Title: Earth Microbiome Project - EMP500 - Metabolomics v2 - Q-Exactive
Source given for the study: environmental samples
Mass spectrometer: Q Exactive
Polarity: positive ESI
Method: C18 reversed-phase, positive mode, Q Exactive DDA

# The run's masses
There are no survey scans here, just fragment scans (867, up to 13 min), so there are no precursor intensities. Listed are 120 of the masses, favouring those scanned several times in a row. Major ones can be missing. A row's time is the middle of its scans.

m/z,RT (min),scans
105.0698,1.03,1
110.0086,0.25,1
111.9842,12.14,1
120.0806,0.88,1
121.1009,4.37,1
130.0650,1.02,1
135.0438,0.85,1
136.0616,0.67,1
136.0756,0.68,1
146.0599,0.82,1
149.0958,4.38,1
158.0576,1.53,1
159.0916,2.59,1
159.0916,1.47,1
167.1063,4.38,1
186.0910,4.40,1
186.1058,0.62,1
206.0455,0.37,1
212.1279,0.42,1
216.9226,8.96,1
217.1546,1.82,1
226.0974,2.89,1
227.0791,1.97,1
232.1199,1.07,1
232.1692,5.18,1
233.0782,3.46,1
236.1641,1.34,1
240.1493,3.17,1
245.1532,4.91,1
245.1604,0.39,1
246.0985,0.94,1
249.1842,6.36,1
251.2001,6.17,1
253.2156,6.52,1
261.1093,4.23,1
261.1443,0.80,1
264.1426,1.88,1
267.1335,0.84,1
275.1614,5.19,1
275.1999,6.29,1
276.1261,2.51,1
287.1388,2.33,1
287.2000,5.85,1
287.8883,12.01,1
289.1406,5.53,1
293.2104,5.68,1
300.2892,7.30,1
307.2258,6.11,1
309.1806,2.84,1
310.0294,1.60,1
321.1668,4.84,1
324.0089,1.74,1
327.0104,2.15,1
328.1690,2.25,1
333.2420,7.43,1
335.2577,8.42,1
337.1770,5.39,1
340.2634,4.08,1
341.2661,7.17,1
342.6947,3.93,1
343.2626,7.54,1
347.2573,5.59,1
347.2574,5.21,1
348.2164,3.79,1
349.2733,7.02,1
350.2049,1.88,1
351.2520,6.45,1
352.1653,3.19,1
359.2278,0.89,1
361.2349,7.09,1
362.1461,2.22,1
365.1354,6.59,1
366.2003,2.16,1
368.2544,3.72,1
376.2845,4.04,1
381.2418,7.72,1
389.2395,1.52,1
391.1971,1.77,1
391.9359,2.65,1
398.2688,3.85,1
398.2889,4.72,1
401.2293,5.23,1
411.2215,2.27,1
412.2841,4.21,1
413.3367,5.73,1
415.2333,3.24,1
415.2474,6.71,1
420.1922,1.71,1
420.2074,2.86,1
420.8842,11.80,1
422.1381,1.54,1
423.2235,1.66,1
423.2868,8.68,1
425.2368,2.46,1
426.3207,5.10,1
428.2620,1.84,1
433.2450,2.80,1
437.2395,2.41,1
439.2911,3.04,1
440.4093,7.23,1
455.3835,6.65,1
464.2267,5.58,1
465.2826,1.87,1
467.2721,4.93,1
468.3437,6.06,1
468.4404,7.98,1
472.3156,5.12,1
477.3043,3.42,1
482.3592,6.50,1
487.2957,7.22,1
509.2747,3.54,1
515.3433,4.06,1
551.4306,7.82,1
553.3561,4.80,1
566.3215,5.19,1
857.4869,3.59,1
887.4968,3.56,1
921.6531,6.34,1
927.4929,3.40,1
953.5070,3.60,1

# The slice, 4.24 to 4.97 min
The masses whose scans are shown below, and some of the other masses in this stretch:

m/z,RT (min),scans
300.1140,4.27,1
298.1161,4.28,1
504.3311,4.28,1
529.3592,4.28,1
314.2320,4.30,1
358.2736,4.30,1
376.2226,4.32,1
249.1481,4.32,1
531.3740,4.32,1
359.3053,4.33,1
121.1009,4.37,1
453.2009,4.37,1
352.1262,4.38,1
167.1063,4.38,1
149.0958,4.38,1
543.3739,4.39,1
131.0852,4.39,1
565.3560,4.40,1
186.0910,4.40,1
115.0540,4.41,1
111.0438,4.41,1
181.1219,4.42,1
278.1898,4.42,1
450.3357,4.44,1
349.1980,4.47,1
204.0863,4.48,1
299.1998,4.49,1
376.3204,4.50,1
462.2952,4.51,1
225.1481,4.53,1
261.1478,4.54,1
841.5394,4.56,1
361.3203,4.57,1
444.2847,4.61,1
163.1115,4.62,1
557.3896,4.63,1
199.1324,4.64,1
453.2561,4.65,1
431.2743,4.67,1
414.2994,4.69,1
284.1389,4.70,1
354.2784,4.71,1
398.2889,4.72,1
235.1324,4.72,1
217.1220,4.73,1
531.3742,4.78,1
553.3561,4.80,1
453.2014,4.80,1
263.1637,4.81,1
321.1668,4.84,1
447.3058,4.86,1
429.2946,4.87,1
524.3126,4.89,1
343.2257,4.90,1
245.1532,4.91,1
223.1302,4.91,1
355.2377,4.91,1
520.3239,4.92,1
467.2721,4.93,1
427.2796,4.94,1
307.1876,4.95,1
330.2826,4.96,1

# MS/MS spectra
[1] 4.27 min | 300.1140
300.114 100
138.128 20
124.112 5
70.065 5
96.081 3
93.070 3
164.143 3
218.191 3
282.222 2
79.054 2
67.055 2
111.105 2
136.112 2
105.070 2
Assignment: By mass alone: 136.112 C9H14N+, 105.070 C8H9+, 96.081 C6H10N+, 93.070 C7H9+, 79.054 C6H7+, 70.065 C4H8N+, 67.055 C5H7+.

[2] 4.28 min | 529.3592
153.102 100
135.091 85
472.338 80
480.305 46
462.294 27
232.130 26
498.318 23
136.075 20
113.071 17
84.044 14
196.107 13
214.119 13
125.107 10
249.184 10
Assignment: Tentative composition C26H49N4O7+.
Peak formulas, by exact mass: 84.044 C4H6NO+; 113.071 C5H9N2O+; 125.107 C7H13N2+; 135.091 C8H11N2+; 136.075 C8H10NO+; 153.102 C8H13N2O+; 196.107 C9H14N3O2+; 214.119 C9H16N3O3+; 232.130 C9H18N3O4+; 249.184 C16H25O2+; 462.294 C25H40N3O5+; 472.338 C24H46N3O6+ (loss of C2H3NO); 480.305 C25H42N3O6+

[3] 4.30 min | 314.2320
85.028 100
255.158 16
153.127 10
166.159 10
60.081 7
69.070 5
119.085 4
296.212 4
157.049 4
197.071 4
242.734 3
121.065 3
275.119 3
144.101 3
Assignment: acylcarnitine; CAR 10:1; C17H31NO4; [M+H]+. Double-bond position and branching are not determined.
Peak formulas, by exact mass: 60.081 C3H10N+; 69.070 C5H9+; 85.028 C4H5O2+; 119.085 C9H11+; 153.127 C10H17O+ (loss of C7H15NO3); 166.159 C11H20N+ (loss of C6H12O4); 255.158 C14H23O4+ (loss of C3H9N)

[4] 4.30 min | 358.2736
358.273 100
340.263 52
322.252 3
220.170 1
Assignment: Ion formula C23H36NO2+; adduct and structure open.
Peak formulas, by exact mass: 322.252 C23H32N+ (loss of 2 H2O); 340.263 C23H34NO+ (loss of H2O); 358.273 precursor

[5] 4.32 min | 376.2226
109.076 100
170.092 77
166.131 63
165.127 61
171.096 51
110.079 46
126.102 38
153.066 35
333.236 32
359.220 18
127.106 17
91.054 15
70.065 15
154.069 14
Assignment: Ion C20H30N3O4+, likely [M+H]+ of C20H29N3O4; structure open. A better scan would help confirm this.
Peak formulas, by exact mass: 70.065 C4H8N+; 91.054 C7H7+; 109.076 C6H9N2+; 126.102 C6H12N3+; 153.066 C7H9N2O2+; 165.127 C11H17O+; 170.092 C7H12N3O2+; 359.220 C20H29N3O3+•
Candidates for C20H29N3O4 [M+H]+, with the chance of each: CCCCCc1cc(C)c(CCC(=O)NC(Cc2cncn2C)C(=O)O)o1 (in silico) (0.10); CCCCc1oc(CCC(=O)NC(Cc2cncn2C)C(=O)O)c(C)c1C (in silico) (0.04); something else (0.86)

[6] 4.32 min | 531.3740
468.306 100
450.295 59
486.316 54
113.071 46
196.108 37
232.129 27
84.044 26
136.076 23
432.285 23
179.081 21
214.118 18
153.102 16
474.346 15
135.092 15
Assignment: Formula candidates: C26H51N4O7+ 0.12. Neutral losses: C2H7N to 486.316. By mass alone: 153.102 C8H13N2O+, 136.076 C8H10NO+, 135.092 C8H11N2+, 113.071 C5H9N2O+, 84.044 C4H6NO+.

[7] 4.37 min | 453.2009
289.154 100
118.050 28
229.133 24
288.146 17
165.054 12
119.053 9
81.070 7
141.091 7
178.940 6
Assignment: Formula candidates: C25H29N2O6+ 0.59. If right, neutral C25H28N2O6, [M+H]+. Under C25H29N2O6+: fragments: 289.154 C16H21N2O3+, 229.133 C14H17N2O+, 165.054 C9H9O3+, 141.091 C8H13O2+, 118.050 C4H8NO3+, 81.070 C6H9+.

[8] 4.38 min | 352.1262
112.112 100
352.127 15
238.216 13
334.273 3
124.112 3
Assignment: Formula candidates: C22H20ClFN+ 0.45; C12H23N3O7P+ 0.17. By mass alone: 112.112 C7H14N+.

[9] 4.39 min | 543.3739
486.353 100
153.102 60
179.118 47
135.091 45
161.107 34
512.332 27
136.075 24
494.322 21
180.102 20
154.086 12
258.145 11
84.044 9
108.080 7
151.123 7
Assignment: Formula candidates: C27H51N4O7+ 0.16. Neutral losses: CH5N to 512.332. By mass alone: 161.107 C10H13N2+, 154.086 C8H12NO2+, 153.102 C8H13N2O+, 151.123 C9H15N2+, 136.075 C8H10NO+, 135.091 C8H11N2+, 108.080 C7H10N+, 84.044 C4H6NO+.

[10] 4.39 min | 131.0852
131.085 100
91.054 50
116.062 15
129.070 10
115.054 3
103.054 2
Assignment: Ion formula C10H11+; adduct and structure open.
Peak formulas, by exact mass: 91.054 C7H7+ (loss of C3H4); 115.054 C9H7+ (loss of CH4); 116.062 C9H8+•; 131.085 precursor

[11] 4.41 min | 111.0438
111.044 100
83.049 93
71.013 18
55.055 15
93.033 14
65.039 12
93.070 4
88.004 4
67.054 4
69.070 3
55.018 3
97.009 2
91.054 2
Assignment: Ion formula C6H7O2+; adduct and structure open.
Peak formulas, by exact mass: 55.055 C4H7+ (loss of C2O2); 65.039 C5H5+ (loss of CH2O2); 71.013 C3H3O2+ (loss of C3H4); 83.049 C5H7O+ (loss of CO); 93.033 C6H5O+ (loss of H2O); 111.044 precursor

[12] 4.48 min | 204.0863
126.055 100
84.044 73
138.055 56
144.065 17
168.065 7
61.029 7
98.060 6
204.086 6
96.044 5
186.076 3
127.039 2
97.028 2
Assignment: N-acetylglucosamine, C8H15NO6, [M+H-H2O]+, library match (level 2). SMILES CC(=O)NC1C(O)OC(CO)C(O)C1O No standard was run, so an isomer is possible.
Peak formulas, by exact mass: 61.029 C2H5O2+ (loss of C6H9NO3); 84.044 C4H6NO+ (loss of C4H8O4); 96.044 C5H6NO+ (loss of C3H8O4); 97.028 C5H5O2+ (loss of C3H9NO3); 98.060 C5H8NO+ (loss of C3H6O4); 126.055 C6H8NO2+ (loss of C2H6O3); 127.039 C6H7O3+ (loss of C2H7NO2); 138.055 C7H8NO2+; 144.065 C6H10NO3+ (loss of C2H4O2); 168.065 C8H10NO3+ (loss of 2 H2O); 186.076 C8H12NO4+ (loss of H2O); 204.086 precursor

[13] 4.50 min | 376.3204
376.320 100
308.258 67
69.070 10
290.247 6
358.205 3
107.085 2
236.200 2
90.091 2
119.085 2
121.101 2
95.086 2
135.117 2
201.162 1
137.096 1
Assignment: Ion formula C24H42NO2+; adduct and structure open.
Peak formulas, by exact mass: 69.070 C5H9+; 290.247 C19H32NO+ (loss of C5H10O); 308.258 C19H34NO2+ (loss of C5H8); 376.320 precursor

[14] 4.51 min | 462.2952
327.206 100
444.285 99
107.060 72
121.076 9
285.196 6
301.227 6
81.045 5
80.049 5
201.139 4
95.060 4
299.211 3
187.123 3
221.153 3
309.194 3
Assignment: Ion C25H40N3O5+, likely [M+H]+ of C25H39N3O5; structure open.
Peak formulas, by exact mass: 80.049 C5H6N+; 81.045 C4H5N2+; 107.060 C6H7N2+; 121.076 C7H9N2+; 285.196 C18H25N2O+ (loss of C7H15NO4); 301.227 C19H29N2O+ (loss of C6H11NO4); 327.206 C20H27N2O2+ (loss of C5H13NO3); 444.285 C25H38N3O4+ (loss of H2O)

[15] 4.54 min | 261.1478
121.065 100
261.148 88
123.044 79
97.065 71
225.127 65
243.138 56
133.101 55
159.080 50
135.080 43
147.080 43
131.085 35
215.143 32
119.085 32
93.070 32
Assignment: Ion formula C16H21O3+; adduct and structure open.
Peak formulas, by exact mass: 93.070 C7H9+ (loss of C9H12O3); 97.065 C6H9O+ (loss of C10H12O2); 119.085 C9H11+ (loss of C7H10O3); 121.065 C8H9O+ (loss of C8H12O2); 123.044 C7H7O2+ (loss of C9H14O); 131.085 C10H11+ (loss of C6H10O3); 133.101 C10H13+ (loss of C6H8O3); 135.080 C9H11O+ (loss of C7H10O2); 147.080 C10H11O+ (loss of C6H10O2); 159.080 C11H11O+ (loss of C5H10O2); 215.143 C15H19O+ (loss of CH2O2); 225.127 C16H17O+ (loss of 2 H2O); 243.138 C16H19O2+ (loss of H2O); 261.148 precursor

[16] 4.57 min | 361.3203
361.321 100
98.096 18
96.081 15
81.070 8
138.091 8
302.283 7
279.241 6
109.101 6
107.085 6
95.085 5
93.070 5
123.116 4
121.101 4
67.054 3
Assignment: Ion formula C23H41N2O+; adduct and structure open.
Peak formulas, by exact mass: 67.054 C5H7+; 81.070 C6H9+; 93.070 C7H9+; 95.085 C7H11+; 96.081 C6H10N+; 98.096 C6H12N+; 107.085 C8H11+; 109.101 C8H13+; 121.101 C9H13+; 123.116 C9H15+; 138.091 C8H12NO+; 302.283 C21H36N+ (loss of C2H5NO); 361.321 precursor

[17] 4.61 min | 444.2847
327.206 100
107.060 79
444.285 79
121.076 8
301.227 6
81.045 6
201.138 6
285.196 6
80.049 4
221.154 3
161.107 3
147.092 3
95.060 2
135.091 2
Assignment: Tentative composition C25H38N3O4+.
Peak formulas, by exact mass: 80.049 C5H6N+; 81.045 C4H5N2+; 107.060 C6H7N2+; 121.076 C7H9N2+; 201.138 C13H17N2+; 285.196 C18H25N2O+ (loss of C7H13NO3); 301.227 C19H29N2O+ (loss of C6H9NO3); 327.206 C20H27N2O2+ (loss of C5H11NO2); 444.285 precursor

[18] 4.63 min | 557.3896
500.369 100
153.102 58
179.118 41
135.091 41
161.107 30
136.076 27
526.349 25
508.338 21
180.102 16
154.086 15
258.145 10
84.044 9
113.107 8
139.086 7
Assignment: Formula candidates: C28H53N4O7+ 0.29. By mass alone: 161.107 C10H13N2+, 154.086 C8H12NO2+, 153.102 C8H13N2O+, 139.086 C7H11N2O+, 136.076 C8H10NO+, 135.091 C8H11N2+, 113.107 C6H13N2+, 84.044 C4H6NO+.

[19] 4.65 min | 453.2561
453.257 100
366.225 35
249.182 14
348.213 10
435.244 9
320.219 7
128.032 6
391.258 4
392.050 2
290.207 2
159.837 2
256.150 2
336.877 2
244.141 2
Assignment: Ion C21H38N2NaO7+, likely [M+Na]+ of C21H38N2O7; structure open.
Peak formulas, by exact mass: 128.032 C3H7NNaO3+; 249.182 C14H26NaO2+; 320.219 C17H31NNaO3+ (loss of C4H7NO4); 348.213 C18H31NNaO4+ (loss of C3H7NO3); 366.225 C18H33NNaO5+ (loss of C3H5NO2); 435.244 C21H36N2NaO6+ (loss of H2O); 453.257 precursor

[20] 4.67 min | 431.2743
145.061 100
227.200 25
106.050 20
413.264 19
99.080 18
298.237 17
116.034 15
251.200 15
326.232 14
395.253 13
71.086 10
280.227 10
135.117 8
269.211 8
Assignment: Appears at about the same time as scan 19, and together they fit one molecule, C21H38N2O7, as [M+Na]+ there and [M+H]+ here. That would make the ion C21H39N2O7+.
Peak formulas, by exact mass: 71.086 C5H11+; 99.080 C6H11O+; 106.050 C3H8NO3+; 116.034 C4H6NO3+; 135.117 C10H15+; 145.061 C5H9N2O3+; 227.200 C14H27O2+; 251.200 C16H27O2+ (loss of C5H12N2O5); 269.211 C16H29O3+ (loss of C5H10N2O4); 280.227 C17H30NO2+ (loss of C4H9NO5); 298.237 C17H32NO3+ (loss of C4H7NO4); 326.232 C18H32NO4+ (loss of C3H7NO3); 395.253 C21H35N2O5+ (loss of 2 H2O); 413.264 C21H37N2O6+ (loss of H2O)

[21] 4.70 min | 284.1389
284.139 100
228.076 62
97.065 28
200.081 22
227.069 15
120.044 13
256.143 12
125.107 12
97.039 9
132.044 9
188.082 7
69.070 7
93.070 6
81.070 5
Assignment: Formula candidates: C16H18N3O2+ 0.77. If right, neutral C16H17N3O2, [M+H]+. Under C16H18N3O2+: fragments: 256.143 C15H18N3O+, 228.076 C12H10N3O2+, 200.081 C11H10N3O+, 188.082 C10H10N3O+, 132.044 C8H6NO+, 125.107 C7H13N2+, 120.044 C7H6NO+, 97.065 C6H9O+, 97.039 C4H5N2O+, 93.070 C7H9+, 81.070 C6H9+, 69.070 C5H9+. Neutral losses: CO to 256.143, C4H8 to 228.076.

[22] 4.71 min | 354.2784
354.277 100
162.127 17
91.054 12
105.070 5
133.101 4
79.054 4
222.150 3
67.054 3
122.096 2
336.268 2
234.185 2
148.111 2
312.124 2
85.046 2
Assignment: Ion C24H36NO+, likely [M+H]+ of C24H35NO; structure open.
Peak formulas, by exact mass: 67.054 C5H7+; 79.054 C6H7+; 91.054 C7H7+; 105.070 C8H9+; 122.096 C8H12N+; 133.101 C10H13+; 148.111 C10H14N+; 162.127 C11H16N+ (loss of C13H20O); 234.185 C15H24NO+ (loss of C9H12); 336.268 C24H34N+ (loss of H2O); 354.277 precursor

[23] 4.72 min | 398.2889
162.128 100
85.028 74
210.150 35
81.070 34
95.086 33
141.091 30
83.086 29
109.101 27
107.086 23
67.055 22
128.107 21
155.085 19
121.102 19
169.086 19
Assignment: Level 3: CAR 15:2;O | C22H39NO5 | [M+H]+. Only the carbons, unsaturation and extra oxygens of the chain are known.
Peak formulas, by exact mass: 67.055 C5H7+; 81.070 C6H9+; 83.086 C6H11+; 85.028 C4H5O2+; 95.086 C7H11+; 107.086 C8H11+; 109.101 C8H13+; 121.102 C9H13+; 128.107 C7H14NO+; 141.091 C8H13O2+; 155.085 C12H11+; 162.128 C11H16N+; 169.086 C9H13O3+; 210.150 C12H20NO2+ (loss of C10H20O3)

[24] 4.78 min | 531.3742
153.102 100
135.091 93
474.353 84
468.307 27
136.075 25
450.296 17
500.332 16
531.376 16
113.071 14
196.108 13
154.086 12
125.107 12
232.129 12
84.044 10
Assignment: Tentative composition C26H51N4O7+.
Peak formulas, by exact mass: 84.044 C4H6NO+; 113.071 C5H9N2O+; 125.107 C7H13N2+; 135.091 C8H11N2+; 136.075 C8H10NO+; 153.102 C8H13N2O+; 154.086 C8H12NO2+; 196.108 C9H14N3O2+; 232.129 C9H18N3O4+; 450.296 C24H40N3O5+; 468.307 C24H42N3O6+; 474.353 C24H48N3O6+ (loss of C2H3NO); 500.332 C25H46N3O7+ (loss of CH5N); 531.376 precursor

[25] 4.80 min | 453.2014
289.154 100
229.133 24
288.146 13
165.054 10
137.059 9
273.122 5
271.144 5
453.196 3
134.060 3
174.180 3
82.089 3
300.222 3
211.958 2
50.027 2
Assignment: Formula candidates: C25H29N2O6+ 0.88. If right, neutral C25H28N2O6, [M+H]+. Under C25H29N2O6+: peaks explained: 289.154 C16H21N2O3+, 273.122 C15H17N2O3+, 271.144 C16H19N2O2+, 229.133 C14H17N2O+, 165.054 C9H9O3+, 137.059 C8H9O2+.

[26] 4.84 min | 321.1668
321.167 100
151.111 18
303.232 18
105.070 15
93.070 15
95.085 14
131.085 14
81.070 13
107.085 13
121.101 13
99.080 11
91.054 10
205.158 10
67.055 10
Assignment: Tentative composition C16H26NaO5+.
Peak formulas, by exact mass: 67.055 C5H7+; 81.070 C6H9+; 91.054 C7H7+; 93.070 C7H9+; 95.085 C7H11+; 99.080 C6H11O+; 105.070 C8H9+; 107.085 C8H11+; 121.101 C9H13+; 131.085 C10H11+; 151.111 C10H15O+ (loss of C6H11NaO4); 205.158 C14H21O+ (loss of C2H5NaO4); 321.167 precursor

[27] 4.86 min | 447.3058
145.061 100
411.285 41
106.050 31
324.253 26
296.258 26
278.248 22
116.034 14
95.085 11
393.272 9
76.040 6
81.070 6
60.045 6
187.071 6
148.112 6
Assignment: Ion formula C22H43N2O7+; adduct and structure open. Another ion of the same compound would help confirm this.
Peak formulas, by exact mass: 60.045 C2H6NO+; 76.040 C2H6NO2+; 81.070 C6H9+; 95.085 C7H11+; 106.050 C3H8NO3+; 116.034 C4H6NO3+; 145.061 C5H9N2O3+; 148.112 C10H14N+; 187.071 C7H11N2O4+; 278.248 C18H32NO+ (loss of C4H11NO6); 296.258 C18H34NO2+ (loss of C4H9NO5); 324.253 C19H34NO3+ (loss of C3H9NO4); 411.285 C22H39N2O5+ (loss of 2 H2O)

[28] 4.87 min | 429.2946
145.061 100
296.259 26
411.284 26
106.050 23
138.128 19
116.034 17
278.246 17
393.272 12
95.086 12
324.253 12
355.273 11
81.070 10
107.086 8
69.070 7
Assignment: Ion C22H41N2O6+, likely [M+H]+ of C22H40N2O6; structure open. Class: Carboxylic acids and derivatives.
Peak formulas, by exact mass: 69.070 C5H9+; 81.070 C6H9+; 95.086 C7H11+; 106.050 C3H8NO3+; 107.086 C8H11+; 116.034 C4H6NO3+; 138.128 C9H16N+; 145.061 C5H9N2O3+; 296.259 C18H34NO2+ (loss of C4H7NO4); 324.253 C19H34NO3+ (loss of C3H7NO3); 411.284 C22H39N2O5+ (loss of H2O)

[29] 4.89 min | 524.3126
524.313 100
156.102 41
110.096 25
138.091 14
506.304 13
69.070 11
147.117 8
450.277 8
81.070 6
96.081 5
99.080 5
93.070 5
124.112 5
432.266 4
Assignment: Formula only (level 4): ion C28H47NO6P+; adduct uncertain.
Peak formulas, by exact mass: 69.070 C5H9+; 81.070 C6H9+; 93.070 C7H9+; 96.081 C6H10N+; 99.080 C6H11O+; 110.096 C7H12N+; 124.112 C8H14N+; 138.091 C8H12NO+; 147.117 C11H15+; 156.102 C8H14NO2+; 432.266 C25H39NO3P+ (loss of C3H8O3); 450.277 C25H41NO4P+ (loss of C3H6O2); 506.304 C28H45NO5P+ (loss of H2O); 524.313 precursor

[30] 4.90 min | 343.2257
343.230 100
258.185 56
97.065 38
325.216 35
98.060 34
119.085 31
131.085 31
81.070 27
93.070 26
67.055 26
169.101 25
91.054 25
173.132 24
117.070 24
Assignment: Neutral losses: H2O to 325.216. By mass alone: 173.132 C13H17+, 169.101 C13H13+, 131.085 C10H11+, 119.085 C9H11+, 117.070 C9H9+, 98.060 C5H8NO+, 97.065 C6H9O+, 93.070 C7H9+, 91.054 C7H7+, 81.070 C6H9+, 67.055 C5H7+.

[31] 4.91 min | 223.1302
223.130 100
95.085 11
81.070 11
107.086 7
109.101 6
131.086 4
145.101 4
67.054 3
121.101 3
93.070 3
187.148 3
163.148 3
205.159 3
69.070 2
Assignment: By mass alone: 109.101 C8H13+, 95.085 C7H11+, 81.070 C6H9+, 69.070 C5H9+, 67.054 C5H7+.

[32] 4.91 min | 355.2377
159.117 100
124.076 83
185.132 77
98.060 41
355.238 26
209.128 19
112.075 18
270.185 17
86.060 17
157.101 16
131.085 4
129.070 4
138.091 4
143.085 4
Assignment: Tentative composition C22H31N2O2+.
Peak formulas, by exact mass: 86.060 C4H8NO+; 98.060 C5H8NO+; 112.075 C6H10NO+; 124.076 C7H10NO+; 131.085 C10H11+; 157.101 C12H13+ (loss of C10H18N2O2); 159.117 C12H15+ (loss of C10H16N2O2); 185.132 C14H17+ (loss of C8H14N2O2); 209.128 C11H17N2O2+ (loss of C11H14); 270.185 C18H24NO+ (loss of C4H7NO); 355.238 precursor

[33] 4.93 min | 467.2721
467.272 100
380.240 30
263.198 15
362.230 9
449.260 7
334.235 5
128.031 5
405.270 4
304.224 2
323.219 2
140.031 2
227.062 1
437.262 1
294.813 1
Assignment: Ion C22H40N2NaO7+, likely [M+Na]+ of C22H40N2O7; structure open. Class: Carboxylic acids and derivatives.
Peak formulas, by exact mass: 128.031 C3H7NNaO3+; 140.031 C4H7NNaO3+; 263.198 C15H28NaO2+; 304.224 C17H31NNaO2+ (loss of C5H9NO5); 323.219 C17H32NaO4+ (loss of C5H8N2O3); 334.235 C18H33NNaO3+ (loss of C4H7NO4); 362.230 C19H33NNaO4+ (loss of C3H7NO3); 380.240 C19H35NNaO5+ (loss of C3H5NO2); 437.262 C21H38N2NaO6+ (loss of CH2O); 449.260 C22H38N2NaO6+ (loss of H2O); 467.272 precursor

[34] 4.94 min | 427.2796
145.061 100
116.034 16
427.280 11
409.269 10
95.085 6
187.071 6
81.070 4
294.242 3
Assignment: Ion formula C22H39N2O6+; adduct and structure open.
Peak formulas, by exact mass: 95.085 C7H11+; 116.034 C4H6NO3+; 145.061 C5H9N2O3+; 187.071 C7H11N2O4+; 409.269 C22H37N2O5+ (loss of H2O); 427.280 precursor

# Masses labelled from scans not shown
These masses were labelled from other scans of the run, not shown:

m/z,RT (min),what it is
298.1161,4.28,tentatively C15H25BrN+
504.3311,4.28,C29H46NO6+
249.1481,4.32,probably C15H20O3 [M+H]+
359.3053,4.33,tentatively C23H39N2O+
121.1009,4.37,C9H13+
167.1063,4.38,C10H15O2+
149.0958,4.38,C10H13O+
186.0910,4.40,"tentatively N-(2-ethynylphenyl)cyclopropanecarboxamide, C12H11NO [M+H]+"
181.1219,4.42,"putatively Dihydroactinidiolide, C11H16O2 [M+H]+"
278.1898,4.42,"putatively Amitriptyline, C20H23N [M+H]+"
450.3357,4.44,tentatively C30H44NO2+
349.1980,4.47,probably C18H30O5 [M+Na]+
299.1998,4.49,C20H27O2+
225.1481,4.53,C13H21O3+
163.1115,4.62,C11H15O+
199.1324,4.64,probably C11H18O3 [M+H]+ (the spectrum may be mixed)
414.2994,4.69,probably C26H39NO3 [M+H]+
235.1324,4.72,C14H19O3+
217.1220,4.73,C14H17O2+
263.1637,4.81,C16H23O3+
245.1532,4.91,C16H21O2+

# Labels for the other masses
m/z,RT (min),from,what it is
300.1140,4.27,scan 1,unknown
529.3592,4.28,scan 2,tentatively C26H49N4O7+
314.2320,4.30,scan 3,"CAR 10:1, C17H31NO4 [M+H]+"
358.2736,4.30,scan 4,C23H36NO2+
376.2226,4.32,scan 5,probably C20H29N3O4 [M+H]+
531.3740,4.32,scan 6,unknown
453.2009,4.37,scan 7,unknown
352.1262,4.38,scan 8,unknown
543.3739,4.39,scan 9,unknown
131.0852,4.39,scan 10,C10H11+
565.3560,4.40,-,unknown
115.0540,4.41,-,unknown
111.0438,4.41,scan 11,C6H7O2+
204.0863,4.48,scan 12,"putatively N-acetylglucosamine, C8H15NO6 [M+H-H2O]+"
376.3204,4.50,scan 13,C24H42NO2+
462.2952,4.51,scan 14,probably C25H39N3O5 [M+H]+
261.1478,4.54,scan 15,C16H21O3+
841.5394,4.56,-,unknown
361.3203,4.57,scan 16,C23H41N2O+
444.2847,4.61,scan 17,tentatively C25H38N3O4+
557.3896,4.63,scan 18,unknown
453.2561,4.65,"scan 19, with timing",probably [M+Na]+ of the molecule that gives 431.2743 (C21H38N2O7)
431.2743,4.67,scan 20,probably C21H38N2O7 [M+H]+
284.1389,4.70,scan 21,unknown
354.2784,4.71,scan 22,probably C24H35NO [M+H]+
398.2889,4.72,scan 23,"CAR 15:2;O, C22H39NO5 [M+H]+"
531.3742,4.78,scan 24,tentatively C26H51N4O7+
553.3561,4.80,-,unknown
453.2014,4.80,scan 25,unknown
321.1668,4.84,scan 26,tentatively C16H26NaO5+
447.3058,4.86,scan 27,probably C22H43N2O7+
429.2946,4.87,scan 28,probably C22H40N2O6 [M+H]+
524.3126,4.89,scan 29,C28H47NO6P+
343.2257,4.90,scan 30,unknown
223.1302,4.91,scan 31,unknown
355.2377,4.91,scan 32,tentatively C22H31N2O2+
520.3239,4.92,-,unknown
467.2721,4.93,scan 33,probably C22H40N2O7 [M+Na]+
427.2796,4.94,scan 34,C22H39N2O6+
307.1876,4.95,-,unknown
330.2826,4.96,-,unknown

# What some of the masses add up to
- At 4.67 min, 2 masses probably come from one molecule, C21H38N2O7: 431.2743 [M+H]+ and 453.2561 [M+Na]+.